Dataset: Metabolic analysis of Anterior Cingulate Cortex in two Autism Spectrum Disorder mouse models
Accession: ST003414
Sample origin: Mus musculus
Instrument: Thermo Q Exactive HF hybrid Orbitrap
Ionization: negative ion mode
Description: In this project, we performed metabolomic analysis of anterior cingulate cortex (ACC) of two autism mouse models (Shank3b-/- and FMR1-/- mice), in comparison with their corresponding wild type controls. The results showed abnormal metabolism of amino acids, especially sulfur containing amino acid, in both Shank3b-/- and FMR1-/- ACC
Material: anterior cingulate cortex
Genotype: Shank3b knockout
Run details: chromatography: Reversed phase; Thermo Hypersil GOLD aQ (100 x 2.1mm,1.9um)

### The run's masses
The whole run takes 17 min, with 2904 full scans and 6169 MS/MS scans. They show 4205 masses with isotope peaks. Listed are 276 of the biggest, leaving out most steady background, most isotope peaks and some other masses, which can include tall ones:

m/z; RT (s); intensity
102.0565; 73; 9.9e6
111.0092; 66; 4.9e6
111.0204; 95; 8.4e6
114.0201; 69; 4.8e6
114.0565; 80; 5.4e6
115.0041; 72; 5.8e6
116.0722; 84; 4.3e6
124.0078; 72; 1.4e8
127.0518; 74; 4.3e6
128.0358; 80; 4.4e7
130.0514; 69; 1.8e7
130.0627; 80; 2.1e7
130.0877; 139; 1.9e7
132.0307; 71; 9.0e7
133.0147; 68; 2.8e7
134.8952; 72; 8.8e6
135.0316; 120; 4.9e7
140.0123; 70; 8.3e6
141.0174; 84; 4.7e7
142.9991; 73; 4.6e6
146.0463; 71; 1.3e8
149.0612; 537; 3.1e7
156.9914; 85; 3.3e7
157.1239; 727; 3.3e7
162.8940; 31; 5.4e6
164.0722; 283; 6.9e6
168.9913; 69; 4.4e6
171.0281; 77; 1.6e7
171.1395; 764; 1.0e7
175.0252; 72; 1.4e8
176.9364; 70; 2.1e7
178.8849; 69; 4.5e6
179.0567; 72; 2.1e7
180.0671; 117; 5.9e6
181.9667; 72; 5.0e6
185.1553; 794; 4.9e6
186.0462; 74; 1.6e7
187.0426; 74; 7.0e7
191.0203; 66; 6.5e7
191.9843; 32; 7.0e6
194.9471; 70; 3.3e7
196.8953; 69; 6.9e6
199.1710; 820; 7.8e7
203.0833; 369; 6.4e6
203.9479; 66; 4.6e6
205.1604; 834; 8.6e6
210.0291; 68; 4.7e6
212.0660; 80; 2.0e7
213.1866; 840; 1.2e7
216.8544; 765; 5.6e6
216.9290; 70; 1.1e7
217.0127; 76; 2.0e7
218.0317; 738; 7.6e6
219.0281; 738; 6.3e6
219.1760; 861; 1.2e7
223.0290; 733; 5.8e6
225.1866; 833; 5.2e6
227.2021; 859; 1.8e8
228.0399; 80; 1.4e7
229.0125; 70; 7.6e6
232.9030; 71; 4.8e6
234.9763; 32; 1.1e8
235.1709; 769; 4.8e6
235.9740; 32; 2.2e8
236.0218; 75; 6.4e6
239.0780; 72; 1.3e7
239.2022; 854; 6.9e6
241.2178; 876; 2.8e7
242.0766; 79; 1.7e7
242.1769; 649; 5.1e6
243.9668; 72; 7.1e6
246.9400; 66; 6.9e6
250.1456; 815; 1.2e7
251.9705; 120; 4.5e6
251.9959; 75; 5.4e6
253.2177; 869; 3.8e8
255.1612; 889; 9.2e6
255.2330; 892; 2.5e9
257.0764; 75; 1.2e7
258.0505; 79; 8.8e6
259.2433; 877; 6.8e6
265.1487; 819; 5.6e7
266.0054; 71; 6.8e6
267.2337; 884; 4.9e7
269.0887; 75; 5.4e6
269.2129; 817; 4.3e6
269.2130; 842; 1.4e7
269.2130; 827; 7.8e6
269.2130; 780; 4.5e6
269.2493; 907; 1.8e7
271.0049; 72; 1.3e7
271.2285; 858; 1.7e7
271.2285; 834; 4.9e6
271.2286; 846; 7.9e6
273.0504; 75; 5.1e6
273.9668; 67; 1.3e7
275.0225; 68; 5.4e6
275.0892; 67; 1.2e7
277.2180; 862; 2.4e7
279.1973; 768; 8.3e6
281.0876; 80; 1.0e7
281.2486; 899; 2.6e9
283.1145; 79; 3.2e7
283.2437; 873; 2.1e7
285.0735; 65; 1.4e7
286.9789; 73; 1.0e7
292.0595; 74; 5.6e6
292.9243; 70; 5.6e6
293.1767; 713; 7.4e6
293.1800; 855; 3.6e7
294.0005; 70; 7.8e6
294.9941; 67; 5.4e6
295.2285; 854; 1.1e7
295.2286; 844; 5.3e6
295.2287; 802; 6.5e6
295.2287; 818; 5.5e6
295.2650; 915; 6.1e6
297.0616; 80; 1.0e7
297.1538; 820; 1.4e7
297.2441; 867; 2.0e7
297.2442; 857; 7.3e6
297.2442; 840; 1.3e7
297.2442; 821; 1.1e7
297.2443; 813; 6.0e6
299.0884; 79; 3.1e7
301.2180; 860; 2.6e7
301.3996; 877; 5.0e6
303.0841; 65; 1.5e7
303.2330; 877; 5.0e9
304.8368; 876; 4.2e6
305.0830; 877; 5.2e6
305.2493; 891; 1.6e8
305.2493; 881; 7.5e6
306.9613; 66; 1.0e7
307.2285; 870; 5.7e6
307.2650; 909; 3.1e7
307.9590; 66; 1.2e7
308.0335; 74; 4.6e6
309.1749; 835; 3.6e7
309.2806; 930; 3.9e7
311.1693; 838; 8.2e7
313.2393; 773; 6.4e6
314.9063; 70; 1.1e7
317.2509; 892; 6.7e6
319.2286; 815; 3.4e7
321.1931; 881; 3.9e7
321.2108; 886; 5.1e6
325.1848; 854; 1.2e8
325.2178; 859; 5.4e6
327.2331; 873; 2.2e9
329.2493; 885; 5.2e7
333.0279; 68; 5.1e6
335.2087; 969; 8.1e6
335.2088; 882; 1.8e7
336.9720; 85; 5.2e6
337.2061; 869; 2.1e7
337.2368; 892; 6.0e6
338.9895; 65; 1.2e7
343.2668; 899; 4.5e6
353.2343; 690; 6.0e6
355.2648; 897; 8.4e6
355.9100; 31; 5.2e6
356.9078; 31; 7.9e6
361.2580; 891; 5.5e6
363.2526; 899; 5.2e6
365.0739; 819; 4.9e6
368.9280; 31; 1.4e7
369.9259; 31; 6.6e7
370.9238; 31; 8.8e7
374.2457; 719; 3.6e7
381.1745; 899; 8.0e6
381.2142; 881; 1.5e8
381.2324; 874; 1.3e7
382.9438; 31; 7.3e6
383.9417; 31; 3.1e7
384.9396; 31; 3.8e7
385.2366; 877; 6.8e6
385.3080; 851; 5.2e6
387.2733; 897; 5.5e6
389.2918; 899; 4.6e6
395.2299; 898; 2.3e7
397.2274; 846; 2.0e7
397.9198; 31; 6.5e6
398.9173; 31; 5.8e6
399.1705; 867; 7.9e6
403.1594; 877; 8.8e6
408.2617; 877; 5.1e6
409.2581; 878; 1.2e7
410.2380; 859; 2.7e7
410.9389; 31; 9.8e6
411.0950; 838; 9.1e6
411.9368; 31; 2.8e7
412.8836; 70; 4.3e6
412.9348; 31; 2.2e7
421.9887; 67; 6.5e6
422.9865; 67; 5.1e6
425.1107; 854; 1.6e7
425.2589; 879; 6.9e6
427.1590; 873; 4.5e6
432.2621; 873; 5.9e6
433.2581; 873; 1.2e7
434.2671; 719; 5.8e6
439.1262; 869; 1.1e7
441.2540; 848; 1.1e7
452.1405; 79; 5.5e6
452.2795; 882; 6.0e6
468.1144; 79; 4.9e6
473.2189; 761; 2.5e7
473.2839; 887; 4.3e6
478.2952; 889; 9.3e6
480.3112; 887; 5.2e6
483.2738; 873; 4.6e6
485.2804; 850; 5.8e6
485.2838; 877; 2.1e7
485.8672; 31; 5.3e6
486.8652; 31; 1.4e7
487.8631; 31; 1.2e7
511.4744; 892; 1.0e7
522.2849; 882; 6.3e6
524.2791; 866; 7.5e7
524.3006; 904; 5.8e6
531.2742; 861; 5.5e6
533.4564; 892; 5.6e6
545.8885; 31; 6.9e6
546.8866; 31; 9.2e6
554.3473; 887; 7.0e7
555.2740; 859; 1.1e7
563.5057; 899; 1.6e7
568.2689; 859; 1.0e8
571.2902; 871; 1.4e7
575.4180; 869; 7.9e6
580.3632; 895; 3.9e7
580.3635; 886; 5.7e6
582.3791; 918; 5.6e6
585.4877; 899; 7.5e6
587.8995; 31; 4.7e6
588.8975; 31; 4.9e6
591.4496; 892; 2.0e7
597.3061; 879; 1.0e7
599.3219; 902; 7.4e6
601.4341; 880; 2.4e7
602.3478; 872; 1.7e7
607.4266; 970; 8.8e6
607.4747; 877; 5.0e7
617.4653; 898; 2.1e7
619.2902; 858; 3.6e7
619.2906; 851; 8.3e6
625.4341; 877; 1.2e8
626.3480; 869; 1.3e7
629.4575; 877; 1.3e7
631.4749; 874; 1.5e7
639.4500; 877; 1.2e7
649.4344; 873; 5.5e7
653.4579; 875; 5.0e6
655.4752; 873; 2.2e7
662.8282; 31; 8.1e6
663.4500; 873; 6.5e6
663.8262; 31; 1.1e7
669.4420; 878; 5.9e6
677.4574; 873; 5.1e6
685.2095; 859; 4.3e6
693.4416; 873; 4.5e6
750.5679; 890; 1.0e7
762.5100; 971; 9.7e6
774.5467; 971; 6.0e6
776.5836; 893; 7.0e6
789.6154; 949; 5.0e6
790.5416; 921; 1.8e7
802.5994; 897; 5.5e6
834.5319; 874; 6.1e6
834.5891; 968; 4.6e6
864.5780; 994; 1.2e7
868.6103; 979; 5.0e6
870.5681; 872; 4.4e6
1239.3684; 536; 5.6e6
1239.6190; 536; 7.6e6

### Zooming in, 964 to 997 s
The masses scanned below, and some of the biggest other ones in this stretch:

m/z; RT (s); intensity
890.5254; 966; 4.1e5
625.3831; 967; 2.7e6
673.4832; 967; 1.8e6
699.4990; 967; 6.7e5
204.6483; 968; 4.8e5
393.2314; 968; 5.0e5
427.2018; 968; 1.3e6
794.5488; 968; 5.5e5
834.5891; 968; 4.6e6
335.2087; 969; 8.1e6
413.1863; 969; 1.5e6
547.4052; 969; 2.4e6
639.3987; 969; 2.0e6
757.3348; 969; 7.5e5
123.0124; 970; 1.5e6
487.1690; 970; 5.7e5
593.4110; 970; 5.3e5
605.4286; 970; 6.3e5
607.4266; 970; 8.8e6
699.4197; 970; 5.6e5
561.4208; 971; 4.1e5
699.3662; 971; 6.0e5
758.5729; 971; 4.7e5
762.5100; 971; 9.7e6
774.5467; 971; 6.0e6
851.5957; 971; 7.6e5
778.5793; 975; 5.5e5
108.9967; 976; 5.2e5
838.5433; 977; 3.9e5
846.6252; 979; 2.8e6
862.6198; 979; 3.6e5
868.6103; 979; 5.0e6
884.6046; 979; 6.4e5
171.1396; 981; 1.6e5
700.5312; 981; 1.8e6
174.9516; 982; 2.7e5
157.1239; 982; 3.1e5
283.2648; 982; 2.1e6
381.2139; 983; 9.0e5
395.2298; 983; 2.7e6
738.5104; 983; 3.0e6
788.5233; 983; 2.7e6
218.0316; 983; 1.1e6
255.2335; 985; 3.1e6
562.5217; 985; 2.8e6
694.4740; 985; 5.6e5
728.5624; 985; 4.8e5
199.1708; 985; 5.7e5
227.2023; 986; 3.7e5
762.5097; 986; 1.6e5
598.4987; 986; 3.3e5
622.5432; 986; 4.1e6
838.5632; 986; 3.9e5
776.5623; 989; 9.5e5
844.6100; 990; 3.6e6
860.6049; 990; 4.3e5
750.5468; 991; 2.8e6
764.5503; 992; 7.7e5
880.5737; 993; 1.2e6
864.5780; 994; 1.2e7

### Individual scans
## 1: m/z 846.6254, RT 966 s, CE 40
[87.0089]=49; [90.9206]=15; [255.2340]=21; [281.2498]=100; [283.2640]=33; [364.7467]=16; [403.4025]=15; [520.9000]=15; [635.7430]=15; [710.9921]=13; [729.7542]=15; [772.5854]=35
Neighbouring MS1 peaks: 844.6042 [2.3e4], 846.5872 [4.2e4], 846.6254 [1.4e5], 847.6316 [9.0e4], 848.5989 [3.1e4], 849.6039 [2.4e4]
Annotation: The fragments point to phosphatidylcholine: PC 18:0_18:1, C44H86NO8P, [M+CH3COO]-.
Assigned peaks:
- 87.0089 = C3H3O3-
- 255.2340 = C16H31O2-
- 281.2498 = C18H33O2-

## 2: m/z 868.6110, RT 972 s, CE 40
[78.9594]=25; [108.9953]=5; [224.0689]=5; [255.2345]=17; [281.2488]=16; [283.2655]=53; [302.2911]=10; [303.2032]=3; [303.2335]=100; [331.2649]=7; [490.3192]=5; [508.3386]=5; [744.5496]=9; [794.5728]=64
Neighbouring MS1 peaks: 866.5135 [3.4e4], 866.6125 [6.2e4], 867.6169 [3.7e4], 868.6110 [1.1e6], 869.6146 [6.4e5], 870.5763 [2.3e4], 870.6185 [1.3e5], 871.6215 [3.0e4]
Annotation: Comes out with scan 1, and together they fit one molecule, C44H86NO8P, as [M+CH3COO]- there and [M-H+CH3COONa]- here. Going by this scan only: [M+CH3COO]- of PC 18:0_20:4, C46H84NO8P (rule-based lipid annotation). Chain lengths come from the fragments; sn-positions and double-bond positions are open.
Assigned peaks:
- 78.9594 = O3P-
- 255.2345 = C16H31O2-
- 281.2488 = C18H33O2-
- 283.2655 = C18H35O2-
- 303.2335 = C20H31O2-
- 331.2649 = C22H35O2-
- 490.3192 = C28H44NO6-
- 794.5728 = C45H81NO8P- (C3H6O2 lost)

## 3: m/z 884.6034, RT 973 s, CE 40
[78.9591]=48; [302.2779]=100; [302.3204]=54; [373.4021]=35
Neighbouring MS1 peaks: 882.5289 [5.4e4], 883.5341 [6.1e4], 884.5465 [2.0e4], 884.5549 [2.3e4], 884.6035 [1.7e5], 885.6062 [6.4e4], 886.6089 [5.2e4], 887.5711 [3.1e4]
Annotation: Ion formula probably C48H87NO11P-. This scan alone may not settle the call. Much of the strong signal is not assigned to this ion.

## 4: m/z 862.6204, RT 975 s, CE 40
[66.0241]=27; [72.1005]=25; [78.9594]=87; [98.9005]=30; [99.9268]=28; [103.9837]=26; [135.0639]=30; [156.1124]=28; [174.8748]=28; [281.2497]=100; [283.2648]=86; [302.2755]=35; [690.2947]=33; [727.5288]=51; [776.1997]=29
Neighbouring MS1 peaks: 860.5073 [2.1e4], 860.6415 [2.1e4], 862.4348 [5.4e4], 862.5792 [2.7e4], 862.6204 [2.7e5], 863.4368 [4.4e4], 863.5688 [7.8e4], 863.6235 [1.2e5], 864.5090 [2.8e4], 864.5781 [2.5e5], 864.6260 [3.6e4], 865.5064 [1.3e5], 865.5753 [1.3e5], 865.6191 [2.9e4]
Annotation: Ion formula probably C46H89NO11P-. (p = 0.66).
Assigned peaks:
- 78.9594 = O3P-
- 281.2497 = C18H33O2-
- 283.2648 = C18H35O2-
- 727.5288 = C41H76O8P-

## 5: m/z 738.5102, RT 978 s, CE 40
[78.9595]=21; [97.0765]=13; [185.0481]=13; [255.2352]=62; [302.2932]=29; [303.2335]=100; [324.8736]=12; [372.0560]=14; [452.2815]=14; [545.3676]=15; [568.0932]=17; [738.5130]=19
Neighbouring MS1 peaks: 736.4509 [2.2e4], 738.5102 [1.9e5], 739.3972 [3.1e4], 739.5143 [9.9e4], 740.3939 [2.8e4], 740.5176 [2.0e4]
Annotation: Likely the lipid PE 36:4 (C41H74NO8P, [M-H]-).

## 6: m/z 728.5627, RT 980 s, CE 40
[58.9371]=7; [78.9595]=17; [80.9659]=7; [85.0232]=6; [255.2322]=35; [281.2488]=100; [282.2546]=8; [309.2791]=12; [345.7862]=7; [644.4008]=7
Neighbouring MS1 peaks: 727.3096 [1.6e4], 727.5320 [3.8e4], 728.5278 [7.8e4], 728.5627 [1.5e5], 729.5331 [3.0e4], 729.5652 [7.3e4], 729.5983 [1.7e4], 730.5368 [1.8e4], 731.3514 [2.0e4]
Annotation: Likely formula C41H80NO7P ([M-H]-, ion C41H79NO7P-). This scan alone may not settle the call. (p = 0.92).
Assigned peaks:
- 78.9595 = O3P-
- 281.2488 = C18H33O2-

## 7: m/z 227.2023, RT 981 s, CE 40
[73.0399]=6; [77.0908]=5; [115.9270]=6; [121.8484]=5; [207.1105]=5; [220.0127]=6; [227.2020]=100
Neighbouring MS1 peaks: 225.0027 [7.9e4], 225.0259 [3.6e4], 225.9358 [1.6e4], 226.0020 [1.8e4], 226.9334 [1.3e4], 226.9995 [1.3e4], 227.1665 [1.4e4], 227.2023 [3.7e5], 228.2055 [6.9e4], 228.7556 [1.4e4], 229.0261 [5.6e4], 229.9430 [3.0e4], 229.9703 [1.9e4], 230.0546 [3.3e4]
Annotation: Likely formula C14H28O2 ([M-H]-, ion C14H27O2-).

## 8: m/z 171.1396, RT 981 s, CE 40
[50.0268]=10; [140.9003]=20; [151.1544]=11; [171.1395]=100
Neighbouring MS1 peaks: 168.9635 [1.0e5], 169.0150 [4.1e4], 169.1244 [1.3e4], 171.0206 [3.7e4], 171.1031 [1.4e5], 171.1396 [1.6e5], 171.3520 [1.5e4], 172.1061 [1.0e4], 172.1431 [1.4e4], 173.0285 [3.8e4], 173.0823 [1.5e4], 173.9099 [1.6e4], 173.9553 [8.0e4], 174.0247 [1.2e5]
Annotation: Composition C10H19O2-; not identified further. The spectrum may be mixed.

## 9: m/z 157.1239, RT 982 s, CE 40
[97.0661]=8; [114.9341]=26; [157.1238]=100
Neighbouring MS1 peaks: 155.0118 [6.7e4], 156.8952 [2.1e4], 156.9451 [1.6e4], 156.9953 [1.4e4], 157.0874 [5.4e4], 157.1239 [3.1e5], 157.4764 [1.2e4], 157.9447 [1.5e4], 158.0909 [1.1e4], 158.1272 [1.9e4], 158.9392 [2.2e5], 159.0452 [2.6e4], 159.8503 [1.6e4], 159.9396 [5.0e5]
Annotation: Likely formula C9H18O2 ([M-H]-, ion C9H17O2-).

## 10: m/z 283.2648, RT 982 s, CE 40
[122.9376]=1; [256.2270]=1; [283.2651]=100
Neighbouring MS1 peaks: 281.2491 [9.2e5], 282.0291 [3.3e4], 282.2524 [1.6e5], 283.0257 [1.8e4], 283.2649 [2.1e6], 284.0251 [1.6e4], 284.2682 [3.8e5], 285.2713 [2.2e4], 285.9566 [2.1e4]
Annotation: Ion formula probably C18H35O2-. This scan alone may not settle the call.

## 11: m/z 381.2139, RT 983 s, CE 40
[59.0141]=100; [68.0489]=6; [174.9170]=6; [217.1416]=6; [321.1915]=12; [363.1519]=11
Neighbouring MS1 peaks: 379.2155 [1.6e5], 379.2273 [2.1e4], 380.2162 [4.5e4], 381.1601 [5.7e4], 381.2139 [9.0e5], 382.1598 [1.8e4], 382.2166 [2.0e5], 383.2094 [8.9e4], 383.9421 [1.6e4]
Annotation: Precursor loses C2H4O2 to 321.1915. Candidate ion formulas, none certain: C17H33O9-, score 0.41. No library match.

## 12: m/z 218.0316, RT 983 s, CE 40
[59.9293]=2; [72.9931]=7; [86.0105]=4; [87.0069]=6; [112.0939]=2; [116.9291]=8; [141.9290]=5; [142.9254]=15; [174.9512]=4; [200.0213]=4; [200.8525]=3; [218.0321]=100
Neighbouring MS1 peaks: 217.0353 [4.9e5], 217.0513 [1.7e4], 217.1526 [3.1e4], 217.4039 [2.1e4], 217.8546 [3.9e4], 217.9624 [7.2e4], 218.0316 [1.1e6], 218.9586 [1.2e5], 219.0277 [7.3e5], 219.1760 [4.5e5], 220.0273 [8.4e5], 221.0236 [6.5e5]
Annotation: Likely inorganic or metal-containing ion. This scan alone may not settle the call. (p = 0.78)

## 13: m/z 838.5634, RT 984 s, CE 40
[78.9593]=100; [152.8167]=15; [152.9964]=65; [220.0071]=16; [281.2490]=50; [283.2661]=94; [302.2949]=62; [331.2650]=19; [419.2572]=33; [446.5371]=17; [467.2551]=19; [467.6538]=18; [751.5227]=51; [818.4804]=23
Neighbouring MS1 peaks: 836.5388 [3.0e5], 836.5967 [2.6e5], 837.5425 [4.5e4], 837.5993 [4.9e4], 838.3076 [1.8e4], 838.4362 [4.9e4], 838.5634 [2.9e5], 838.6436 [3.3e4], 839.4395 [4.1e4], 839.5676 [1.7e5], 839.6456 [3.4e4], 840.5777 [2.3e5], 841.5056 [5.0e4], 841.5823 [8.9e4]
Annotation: Likely formula C46H82NO10P ([M-H]-, ion C46H81NO10P-). (p = 0.94).
Assigned peaks:
- 78.9593 = O3P-
- 152.9964 = C3H6O5P-
- 281.2490 = C18H33O2-
- 283.2661 = C18H35O2-
- 331.2650 = C22H35O2-
- 419.2572 = C21H40O6P-

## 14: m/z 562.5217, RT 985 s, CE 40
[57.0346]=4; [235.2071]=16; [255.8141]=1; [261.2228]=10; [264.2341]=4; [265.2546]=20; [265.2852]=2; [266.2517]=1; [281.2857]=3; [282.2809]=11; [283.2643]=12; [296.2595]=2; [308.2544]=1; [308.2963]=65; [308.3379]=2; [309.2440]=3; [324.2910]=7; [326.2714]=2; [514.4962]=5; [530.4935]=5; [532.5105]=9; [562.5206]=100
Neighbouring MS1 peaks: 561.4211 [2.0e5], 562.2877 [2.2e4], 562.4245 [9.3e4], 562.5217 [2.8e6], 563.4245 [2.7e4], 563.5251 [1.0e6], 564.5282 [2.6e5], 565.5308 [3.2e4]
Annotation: Composition C36H68NO3-; not identified further. (p = 1.00).
Assigned peaks:
- 57.0346 = C3H5O-
- 235.2071 = C16H27O-
- 261.2228 = C18H29O-
- 264.2341 = C17H30NO-
- 265.2546 = C18H33O-
- 281.2857 = C19H37O-
- 282.2809 = C18H36NO-
- 283.2643 = C18H35O2-
- 308.2963 = C20H38NO-
- 309.2440 = C19H33O3-
- 324.2910 = C20H38NO2-
- 532.5105 = C35H66NO2- (CH2O lost)
- 562.5206 = precursor

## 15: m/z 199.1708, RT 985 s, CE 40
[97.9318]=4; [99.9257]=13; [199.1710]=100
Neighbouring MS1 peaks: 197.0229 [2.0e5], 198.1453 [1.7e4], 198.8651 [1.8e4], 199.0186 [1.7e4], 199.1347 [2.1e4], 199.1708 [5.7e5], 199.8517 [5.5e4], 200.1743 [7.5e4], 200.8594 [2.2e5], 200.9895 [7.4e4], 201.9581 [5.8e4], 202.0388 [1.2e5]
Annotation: Composition C12H23O2-; not identified further.

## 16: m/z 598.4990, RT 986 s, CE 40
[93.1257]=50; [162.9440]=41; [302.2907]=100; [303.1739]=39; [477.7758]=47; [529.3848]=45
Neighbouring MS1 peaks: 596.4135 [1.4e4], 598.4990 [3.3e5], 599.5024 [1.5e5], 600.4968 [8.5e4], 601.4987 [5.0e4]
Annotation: Elutes with scan 14, and the two masses fit one molecule, C36H69NO3, as [M-H]- there and [M+Cl]- here. That would make the ion C36H69ClNO3-.

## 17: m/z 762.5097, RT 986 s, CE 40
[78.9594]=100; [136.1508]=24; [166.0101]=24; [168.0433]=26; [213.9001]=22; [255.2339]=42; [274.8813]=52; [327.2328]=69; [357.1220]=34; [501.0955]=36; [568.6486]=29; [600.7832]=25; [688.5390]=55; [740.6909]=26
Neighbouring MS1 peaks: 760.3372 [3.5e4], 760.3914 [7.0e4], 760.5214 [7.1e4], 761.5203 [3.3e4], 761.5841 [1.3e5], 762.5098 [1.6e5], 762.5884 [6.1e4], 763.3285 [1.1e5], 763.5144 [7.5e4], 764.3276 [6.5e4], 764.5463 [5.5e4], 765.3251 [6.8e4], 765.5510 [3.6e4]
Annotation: Tentatively the lipid PE 38:6 (C43H74NO8P, [M-H]-). Much of the strong signal is not assigned to this ion.

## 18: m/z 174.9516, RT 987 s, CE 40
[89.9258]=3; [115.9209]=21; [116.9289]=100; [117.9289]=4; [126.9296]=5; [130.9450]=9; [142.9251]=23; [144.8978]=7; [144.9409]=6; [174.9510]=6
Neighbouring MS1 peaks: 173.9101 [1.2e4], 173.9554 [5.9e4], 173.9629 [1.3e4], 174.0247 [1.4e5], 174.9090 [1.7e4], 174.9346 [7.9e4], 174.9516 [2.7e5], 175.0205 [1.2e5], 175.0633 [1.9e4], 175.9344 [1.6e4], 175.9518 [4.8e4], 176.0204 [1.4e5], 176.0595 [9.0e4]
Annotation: Likely inorganic or metal-containing ion. (p = 0.80)

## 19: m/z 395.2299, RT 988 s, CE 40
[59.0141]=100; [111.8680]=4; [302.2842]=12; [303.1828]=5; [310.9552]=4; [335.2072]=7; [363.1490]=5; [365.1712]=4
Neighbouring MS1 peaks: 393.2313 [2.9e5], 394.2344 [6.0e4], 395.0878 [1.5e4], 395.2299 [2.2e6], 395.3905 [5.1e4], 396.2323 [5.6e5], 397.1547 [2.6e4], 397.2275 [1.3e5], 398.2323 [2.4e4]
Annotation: Candidate ion formulas, none certain: C18H35O9-, score 0.72. Assuming C18H35O9-: assigned ions: 303.1828 C15H27O6-, 59.0141 C2H3O2-. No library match.

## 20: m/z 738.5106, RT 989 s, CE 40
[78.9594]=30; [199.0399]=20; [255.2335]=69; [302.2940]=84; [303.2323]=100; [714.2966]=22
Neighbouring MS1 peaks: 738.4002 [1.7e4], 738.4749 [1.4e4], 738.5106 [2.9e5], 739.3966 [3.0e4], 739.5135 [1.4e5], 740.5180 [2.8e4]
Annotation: Composition C41H73NO8P-; not identified further. This scan alone may not settle the call.

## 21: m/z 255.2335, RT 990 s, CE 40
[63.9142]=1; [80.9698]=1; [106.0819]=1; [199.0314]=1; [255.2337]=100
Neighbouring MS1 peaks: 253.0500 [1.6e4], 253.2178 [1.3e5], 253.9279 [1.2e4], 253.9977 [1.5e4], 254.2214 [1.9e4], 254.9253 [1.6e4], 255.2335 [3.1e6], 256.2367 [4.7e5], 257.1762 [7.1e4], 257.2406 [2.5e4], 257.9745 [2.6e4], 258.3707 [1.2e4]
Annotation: Ion formula probably C16H31O2-. Possibly formed in the source.

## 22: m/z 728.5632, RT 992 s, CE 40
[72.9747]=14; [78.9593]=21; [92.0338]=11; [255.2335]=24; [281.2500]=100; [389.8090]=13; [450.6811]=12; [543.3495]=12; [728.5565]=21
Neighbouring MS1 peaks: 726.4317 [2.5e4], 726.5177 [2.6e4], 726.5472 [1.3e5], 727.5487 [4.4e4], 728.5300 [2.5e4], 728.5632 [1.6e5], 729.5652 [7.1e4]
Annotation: Likely formula C41H80NO7P ([M-H]-, ion C41H79NO7P-). (p = 0.87). Likely class: Glycerophospholipids.
Assigned peaks:
- 78.9593 = O3P-
- 255.2335 = C16H31O2-
- 281.2500 = C18H33O2-
- 728.5565 = precursor

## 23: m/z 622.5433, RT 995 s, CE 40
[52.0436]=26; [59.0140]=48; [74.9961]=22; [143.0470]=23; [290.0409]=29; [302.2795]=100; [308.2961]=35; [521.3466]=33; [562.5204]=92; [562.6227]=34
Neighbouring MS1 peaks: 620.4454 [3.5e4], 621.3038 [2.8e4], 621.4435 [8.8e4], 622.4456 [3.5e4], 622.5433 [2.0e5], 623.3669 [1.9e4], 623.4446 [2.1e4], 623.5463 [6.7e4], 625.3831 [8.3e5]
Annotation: Appears at about the same time as scan 14, and together they fit one molecule, C36H69NO3, as [M-H]- there and [M+CH3COO]- here. The ion is then C38H72NO5-.

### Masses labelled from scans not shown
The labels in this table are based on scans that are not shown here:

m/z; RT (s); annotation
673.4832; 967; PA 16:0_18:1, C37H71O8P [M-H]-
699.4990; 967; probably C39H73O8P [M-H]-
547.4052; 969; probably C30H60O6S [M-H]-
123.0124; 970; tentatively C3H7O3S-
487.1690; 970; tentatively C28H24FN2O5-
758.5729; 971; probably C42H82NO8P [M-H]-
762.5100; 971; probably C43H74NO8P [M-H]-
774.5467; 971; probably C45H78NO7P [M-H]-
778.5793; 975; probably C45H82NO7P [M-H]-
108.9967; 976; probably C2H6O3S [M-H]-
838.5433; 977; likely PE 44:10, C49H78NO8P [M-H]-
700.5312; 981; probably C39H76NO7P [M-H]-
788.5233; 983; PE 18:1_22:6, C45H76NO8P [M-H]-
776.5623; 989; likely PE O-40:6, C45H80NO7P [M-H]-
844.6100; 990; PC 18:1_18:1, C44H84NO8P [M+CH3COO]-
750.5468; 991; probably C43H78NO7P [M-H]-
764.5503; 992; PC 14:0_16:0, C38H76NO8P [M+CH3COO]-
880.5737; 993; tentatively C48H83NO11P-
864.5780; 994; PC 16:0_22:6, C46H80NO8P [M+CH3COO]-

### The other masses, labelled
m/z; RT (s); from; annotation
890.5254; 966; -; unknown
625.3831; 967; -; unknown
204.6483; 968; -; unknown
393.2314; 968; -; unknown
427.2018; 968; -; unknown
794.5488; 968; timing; probably [M+Cl]- of the molecule that gives 758.5729 (C42H82NO8P)
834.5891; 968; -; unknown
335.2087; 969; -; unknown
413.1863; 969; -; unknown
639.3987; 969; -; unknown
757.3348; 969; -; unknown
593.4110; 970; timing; probably [M+HCOO]- of the molecule that gives 547.4052 (C30H60O6S)
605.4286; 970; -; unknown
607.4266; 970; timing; probably [M+CH3COO]- of the molecule that gives 547.4052 (C30H60O6S)
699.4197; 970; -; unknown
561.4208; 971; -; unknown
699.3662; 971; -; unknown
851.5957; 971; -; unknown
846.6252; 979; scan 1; PC 18:0_18:1, C44H86NO8P [M+CH3COO]-
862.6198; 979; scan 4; tentatively C46H89NO11P-
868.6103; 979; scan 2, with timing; PC 18:0_20:4, C46H84NO8P [M+CH3COO]-, though it may just be [M-H+CH3COONa]- of the molecule that gives 846.6252 (PC 18:0_18:1)
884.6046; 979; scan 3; tentatively C48H87NO11P- (the spectrum may be mixed)
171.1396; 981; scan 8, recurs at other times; probably C10H19O2- (the spectrum may be mixed) (perhaps background, or a peak's tail)
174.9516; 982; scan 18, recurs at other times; probably an inorganic or metal-containing ion (perhaps background, or a peak's tail)
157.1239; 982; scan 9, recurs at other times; probably C9H18O2 [M-H]- (perhaps background, or a peak's tail)
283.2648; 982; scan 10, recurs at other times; tentatively C18H35O2- (perhaps background, or a peak's tail)
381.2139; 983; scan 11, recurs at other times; unknown (perhaps background, or a peak's tail)
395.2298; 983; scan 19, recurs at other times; unknown (perhaps background, or a peak's tail)
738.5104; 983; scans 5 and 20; likely PE 36:4, C41H74NO8P [M-H]-
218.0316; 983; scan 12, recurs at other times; probably an inorganic or metal-containing ion (perhaps background, or a peak's tail)
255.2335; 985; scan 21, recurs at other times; tentatively C16H31O2- (perhaps background, or a peak's tail)
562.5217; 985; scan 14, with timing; probably [M-H]- of the molecule that gives 622.5432 (tentatively C36H69NO3)
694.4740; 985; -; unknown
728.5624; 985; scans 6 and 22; probably C41H80NO7P [M-H]-
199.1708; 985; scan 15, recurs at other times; probably C12H23O2- (perhaps background, or a peak's tail)
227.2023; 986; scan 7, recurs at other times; probably C14H28O2 [M-H]- (perhaps background, or a peak's tail)
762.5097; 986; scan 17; tentatively PE 38:6, C43H74NO8P [M-H]- (the spectrum may be mixed)
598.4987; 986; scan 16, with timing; probably [M+Cl]- of the molecule that gives 622.5432 (tentatively C36H69NO3)
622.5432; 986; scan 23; tentatively C38H72NO5- (the spectrum may be mixed), which with 562.5217 and 598.4987 fits [M+CH3COO]- of C36H69NO3
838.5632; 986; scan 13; probably C46H82NO10P [M-H]-
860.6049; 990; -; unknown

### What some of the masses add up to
- At 969 s, 3 masses probably come from one molecule, C30H60O6S: 547.4052 [M-H]-, 593.4110 [M+HCOO]- and 607.4266 [M+CH3COO]-.
- At 971 s, 2 masses probably come from one molecule, C42H82NO8P: 758.5729 [M-H]- and 794.5488 [M+Cl]-.
- At 986 s, 3 masses probably come from one molecule, C36H69NO3: 622.5432 [M+CH3COO]-, 562.5217 [M-H]- and 598.4987 [M+Cl]-.